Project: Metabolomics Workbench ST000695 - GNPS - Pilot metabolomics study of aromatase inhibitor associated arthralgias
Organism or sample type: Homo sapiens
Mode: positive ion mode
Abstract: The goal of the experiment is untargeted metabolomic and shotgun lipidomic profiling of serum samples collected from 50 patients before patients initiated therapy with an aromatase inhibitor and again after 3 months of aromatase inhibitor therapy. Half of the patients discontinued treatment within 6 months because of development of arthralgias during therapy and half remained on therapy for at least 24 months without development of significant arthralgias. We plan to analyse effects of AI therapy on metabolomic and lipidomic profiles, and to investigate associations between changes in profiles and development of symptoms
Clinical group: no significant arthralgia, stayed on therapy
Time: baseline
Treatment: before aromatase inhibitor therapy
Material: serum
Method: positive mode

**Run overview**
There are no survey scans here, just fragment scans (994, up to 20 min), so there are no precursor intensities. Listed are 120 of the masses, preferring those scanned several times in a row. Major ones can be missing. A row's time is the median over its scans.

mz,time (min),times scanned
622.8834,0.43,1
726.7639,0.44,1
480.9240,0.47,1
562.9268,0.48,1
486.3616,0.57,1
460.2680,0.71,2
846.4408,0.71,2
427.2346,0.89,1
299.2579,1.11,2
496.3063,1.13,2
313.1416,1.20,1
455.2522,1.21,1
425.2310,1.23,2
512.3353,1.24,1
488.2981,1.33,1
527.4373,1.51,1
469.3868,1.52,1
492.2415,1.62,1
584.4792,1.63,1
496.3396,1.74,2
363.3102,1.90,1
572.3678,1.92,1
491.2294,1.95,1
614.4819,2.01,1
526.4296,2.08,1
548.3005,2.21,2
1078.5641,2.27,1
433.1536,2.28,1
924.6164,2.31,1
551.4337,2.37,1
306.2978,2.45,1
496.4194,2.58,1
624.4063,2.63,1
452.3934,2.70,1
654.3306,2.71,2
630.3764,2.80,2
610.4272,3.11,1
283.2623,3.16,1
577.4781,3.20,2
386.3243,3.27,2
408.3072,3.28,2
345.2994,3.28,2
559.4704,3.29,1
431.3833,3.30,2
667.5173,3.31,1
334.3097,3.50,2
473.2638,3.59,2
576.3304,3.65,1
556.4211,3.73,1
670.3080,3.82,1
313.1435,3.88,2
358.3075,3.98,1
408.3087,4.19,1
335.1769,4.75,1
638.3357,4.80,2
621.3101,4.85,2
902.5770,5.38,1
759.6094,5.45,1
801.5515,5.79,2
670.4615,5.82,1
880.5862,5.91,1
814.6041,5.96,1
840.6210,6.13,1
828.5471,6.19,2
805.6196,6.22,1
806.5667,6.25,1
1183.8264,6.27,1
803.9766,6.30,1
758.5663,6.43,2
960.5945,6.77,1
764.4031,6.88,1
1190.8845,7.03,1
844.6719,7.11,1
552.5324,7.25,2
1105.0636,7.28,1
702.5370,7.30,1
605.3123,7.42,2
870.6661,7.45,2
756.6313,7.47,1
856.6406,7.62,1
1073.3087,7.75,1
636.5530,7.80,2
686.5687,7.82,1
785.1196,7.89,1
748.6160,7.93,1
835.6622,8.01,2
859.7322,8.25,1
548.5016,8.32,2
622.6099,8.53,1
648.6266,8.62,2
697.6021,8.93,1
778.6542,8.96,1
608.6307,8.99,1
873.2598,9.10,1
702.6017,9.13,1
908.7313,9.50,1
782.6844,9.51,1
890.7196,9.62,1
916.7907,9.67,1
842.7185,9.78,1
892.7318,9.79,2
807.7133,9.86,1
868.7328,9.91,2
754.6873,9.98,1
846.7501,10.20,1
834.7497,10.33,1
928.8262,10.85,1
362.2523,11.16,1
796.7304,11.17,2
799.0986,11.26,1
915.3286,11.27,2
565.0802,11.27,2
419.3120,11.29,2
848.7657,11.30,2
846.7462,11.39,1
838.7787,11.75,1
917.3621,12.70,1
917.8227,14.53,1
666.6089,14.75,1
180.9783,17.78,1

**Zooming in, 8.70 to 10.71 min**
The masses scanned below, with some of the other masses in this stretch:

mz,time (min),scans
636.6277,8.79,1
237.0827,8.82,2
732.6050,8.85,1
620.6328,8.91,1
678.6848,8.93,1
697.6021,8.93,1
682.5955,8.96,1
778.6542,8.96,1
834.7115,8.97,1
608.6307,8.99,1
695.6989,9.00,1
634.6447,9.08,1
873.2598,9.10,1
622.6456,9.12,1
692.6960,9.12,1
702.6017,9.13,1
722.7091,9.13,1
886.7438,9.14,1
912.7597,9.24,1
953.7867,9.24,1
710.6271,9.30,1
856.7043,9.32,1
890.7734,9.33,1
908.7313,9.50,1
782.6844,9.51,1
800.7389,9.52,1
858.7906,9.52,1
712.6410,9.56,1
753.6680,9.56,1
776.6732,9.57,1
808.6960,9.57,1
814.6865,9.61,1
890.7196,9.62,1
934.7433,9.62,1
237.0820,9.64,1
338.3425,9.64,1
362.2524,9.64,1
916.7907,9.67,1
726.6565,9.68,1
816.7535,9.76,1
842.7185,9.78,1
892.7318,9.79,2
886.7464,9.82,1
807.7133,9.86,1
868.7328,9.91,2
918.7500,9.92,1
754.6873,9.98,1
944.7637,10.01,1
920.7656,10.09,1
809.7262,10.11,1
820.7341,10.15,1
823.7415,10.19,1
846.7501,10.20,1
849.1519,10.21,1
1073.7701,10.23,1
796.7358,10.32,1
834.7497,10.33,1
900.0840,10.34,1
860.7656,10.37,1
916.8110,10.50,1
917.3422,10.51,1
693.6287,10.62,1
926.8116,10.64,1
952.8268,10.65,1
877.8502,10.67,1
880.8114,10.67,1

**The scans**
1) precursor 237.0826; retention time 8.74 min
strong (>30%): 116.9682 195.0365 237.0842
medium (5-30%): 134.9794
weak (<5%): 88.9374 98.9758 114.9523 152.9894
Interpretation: Likely inorganic or metal-containing ion.

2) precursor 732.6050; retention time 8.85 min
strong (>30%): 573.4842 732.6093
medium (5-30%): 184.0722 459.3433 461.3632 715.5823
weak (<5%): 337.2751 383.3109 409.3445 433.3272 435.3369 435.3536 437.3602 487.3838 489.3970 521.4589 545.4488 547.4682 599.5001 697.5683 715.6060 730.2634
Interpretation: Precursor loses NH3 to 715.5823, H2O + NH3 to 697.5683.

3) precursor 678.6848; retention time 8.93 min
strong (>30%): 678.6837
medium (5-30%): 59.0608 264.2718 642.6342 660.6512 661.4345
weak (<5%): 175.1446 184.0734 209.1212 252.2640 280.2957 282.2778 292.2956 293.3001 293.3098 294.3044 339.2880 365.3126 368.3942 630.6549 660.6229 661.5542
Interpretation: Likely inorganic or metal-containing ion. This scan alone may not settle the call.

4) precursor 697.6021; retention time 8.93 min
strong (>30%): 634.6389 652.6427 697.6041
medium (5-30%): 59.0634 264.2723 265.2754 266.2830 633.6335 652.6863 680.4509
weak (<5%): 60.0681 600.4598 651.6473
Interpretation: Ion formula probably C41H81N2O6+. This ion alone may not settle the call.

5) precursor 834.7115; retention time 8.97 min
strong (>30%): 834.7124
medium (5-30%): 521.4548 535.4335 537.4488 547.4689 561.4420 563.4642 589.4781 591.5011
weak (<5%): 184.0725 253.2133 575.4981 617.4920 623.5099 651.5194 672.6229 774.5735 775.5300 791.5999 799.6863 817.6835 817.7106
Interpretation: Level 4: C51H96NO7+.

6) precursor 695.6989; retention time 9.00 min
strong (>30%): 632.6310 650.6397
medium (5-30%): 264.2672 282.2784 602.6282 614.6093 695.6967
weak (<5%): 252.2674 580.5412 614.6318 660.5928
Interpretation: Ion formula probably C44H91N2O3+.

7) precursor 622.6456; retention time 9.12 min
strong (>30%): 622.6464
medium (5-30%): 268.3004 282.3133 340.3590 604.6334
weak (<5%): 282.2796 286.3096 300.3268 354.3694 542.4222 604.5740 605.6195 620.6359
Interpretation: The ion is C41H84NO2+. This scan alone may not settle the call.

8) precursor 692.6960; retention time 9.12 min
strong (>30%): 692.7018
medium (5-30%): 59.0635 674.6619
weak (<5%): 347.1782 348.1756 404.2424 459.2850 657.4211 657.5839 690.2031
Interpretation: Ion formula probably C44H90N3O2+. This ion alone may not settle the call.

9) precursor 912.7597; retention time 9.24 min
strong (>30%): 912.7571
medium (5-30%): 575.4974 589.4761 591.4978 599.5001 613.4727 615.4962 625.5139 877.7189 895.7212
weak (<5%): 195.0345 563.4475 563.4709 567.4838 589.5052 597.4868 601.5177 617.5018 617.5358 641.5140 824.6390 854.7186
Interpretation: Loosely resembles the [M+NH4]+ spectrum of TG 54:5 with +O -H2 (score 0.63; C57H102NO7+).

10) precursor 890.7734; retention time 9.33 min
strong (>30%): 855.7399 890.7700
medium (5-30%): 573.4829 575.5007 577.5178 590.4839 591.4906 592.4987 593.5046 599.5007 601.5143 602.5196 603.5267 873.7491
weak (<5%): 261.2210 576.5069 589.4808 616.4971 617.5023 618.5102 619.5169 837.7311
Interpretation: Precursor loses NH3 to 873.7491, H2O + NH3 to 855.7399.

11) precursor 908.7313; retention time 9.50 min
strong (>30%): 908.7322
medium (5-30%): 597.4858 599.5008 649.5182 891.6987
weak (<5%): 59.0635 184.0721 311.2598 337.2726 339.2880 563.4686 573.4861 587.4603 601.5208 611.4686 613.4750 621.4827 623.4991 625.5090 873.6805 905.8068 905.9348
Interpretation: C57H98NO7+; most likely C57H94O7 as [M+NH4]+. No structure assigned. Likely class: Glycerolipids.

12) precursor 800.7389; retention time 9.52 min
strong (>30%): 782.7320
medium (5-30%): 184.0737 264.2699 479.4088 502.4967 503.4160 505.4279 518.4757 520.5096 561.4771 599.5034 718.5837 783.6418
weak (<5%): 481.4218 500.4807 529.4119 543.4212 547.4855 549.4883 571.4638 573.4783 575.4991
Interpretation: Ion formula probably C52H98NO4+. This scan alone may not settle the call.

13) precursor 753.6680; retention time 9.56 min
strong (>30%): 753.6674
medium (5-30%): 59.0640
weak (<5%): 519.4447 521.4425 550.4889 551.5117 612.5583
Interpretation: The ion is C45H89N2O6+. This ion alone may not settle the call.

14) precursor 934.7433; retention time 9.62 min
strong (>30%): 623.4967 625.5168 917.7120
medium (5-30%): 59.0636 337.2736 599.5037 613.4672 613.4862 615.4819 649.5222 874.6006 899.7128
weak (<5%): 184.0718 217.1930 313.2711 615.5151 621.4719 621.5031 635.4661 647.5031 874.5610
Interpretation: Ion formula probably C59H100NO7+.

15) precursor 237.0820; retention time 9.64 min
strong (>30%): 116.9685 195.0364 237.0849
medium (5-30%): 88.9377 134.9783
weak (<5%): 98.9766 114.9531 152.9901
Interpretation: Likely inorganic or metal-containing ion.

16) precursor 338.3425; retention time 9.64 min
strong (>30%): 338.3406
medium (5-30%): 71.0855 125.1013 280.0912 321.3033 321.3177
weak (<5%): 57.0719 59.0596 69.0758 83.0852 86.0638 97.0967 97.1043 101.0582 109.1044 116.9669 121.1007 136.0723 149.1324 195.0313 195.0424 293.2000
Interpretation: The ion is C22H44NO+. This scan alone may not settle the call.

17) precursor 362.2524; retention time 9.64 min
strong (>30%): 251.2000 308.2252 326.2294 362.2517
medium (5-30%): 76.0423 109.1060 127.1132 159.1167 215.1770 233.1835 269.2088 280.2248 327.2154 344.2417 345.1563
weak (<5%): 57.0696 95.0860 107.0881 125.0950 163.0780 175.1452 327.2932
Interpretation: Ion formula probably C18H36NO6+. This scan alone may not settle the call.

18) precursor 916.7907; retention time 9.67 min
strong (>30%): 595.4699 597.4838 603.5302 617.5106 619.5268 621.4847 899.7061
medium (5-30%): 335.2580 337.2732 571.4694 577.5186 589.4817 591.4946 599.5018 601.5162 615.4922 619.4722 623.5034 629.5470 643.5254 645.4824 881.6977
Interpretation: The ion is C57H106NO7+. This scan alone may not settle the call.

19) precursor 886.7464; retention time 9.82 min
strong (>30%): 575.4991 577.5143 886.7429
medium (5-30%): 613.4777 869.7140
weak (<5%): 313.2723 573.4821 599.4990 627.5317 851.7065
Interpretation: Ion formula probably C55H100NO7+. This ion alone may not settle the call.

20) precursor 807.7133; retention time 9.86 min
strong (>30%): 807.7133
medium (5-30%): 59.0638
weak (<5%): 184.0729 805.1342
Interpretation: Ion formula probably C49H95N2O6+. This ion alone may not settle the call.

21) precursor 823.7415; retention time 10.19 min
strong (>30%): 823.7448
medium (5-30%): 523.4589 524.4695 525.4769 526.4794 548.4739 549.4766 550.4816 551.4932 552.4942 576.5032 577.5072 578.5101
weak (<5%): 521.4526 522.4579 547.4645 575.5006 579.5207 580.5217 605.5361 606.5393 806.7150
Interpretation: Ion formula probably C50H99N2O6+.

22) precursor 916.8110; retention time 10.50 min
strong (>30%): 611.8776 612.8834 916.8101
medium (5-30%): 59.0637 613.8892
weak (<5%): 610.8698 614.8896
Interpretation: Ion formula probably C58H108NO6+. What was isolated is the M+2 isotope of that ion.

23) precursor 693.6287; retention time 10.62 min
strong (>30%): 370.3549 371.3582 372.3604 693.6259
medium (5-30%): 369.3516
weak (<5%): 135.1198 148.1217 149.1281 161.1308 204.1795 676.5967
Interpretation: Tentative formulas, best first: C43H85N2O2S+ 0.52.

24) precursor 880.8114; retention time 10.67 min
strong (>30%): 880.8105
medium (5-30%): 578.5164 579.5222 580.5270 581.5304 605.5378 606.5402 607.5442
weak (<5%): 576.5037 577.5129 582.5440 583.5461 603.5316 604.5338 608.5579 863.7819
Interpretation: Ion formula probably C55H108NO6+. What was isolated is the M+2 isotope of that ion.

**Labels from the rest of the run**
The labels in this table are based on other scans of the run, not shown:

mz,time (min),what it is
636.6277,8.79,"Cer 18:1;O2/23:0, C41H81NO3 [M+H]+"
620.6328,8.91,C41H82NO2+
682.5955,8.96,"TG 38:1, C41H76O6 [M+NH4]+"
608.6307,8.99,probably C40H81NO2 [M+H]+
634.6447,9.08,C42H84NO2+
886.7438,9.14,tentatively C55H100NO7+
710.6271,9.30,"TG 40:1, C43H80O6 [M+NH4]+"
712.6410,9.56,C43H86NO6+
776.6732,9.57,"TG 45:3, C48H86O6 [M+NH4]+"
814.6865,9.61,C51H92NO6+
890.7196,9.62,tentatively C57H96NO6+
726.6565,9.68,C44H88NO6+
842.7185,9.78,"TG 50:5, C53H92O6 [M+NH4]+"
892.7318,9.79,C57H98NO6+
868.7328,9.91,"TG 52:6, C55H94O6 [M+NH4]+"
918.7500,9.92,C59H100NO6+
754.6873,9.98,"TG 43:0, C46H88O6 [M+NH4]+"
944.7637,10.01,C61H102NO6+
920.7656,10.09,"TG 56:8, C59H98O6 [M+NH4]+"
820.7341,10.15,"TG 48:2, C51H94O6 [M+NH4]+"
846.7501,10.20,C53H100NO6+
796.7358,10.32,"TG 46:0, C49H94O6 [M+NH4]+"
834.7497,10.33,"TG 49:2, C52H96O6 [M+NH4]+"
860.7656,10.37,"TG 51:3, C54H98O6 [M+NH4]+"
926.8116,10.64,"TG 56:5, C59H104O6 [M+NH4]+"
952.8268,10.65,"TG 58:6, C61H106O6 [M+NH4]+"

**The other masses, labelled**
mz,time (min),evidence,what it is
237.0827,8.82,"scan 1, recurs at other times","probably an inorganic or metal-containing ion (perhaps background, or a peak's tail)"
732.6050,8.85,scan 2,not assigned
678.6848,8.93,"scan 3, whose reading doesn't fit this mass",not assigned
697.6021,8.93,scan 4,tentatively C41H81N2O6+
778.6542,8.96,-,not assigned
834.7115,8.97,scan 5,C51H96NO7+
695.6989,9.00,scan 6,tentatively C44H91N2O3+
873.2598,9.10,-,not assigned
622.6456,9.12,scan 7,probably C41H84NO2+
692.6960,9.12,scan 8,tentatively C44H90N3O2+
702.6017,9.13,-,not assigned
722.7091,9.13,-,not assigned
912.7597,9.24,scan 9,not assigned
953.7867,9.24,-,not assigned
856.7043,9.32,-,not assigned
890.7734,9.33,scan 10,not assigned
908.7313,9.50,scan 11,probably C57H94O7 [M+NH4]+
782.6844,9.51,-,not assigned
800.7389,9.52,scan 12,tentatively C52H98NO4+
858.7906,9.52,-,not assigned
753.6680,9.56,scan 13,probably C45H89N2O6+
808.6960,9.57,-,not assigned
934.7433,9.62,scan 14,tentatively C59H100NO7+
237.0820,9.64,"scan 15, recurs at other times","probably an inorganic or metal-containing ion (perhaps background, or a peak's tail)"
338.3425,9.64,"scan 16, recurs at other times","probably C22H44NO+ (perhaps background, or a peak's tail)"
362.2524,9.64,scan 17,tentatively C18H36NO6+
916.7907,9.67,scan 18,probably C57H106NO7+
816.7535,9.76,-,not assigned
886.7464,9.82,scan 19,tentatively C55H100NO7+
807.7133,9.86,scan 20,tentatively C49H95N2O6+
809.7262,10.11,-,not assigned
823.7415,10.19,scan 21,tentatively C50H99N2O6+
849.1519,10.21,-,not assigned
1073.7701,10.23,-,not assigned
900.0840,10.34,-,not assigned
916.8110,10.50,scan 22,perhaps an isotope peak of C58H108NO6+
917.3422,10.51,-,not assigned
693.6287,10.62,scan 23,not assigned
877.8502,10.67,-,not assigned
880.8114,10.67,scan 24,perhaps an isotope peak of C55H108NO6+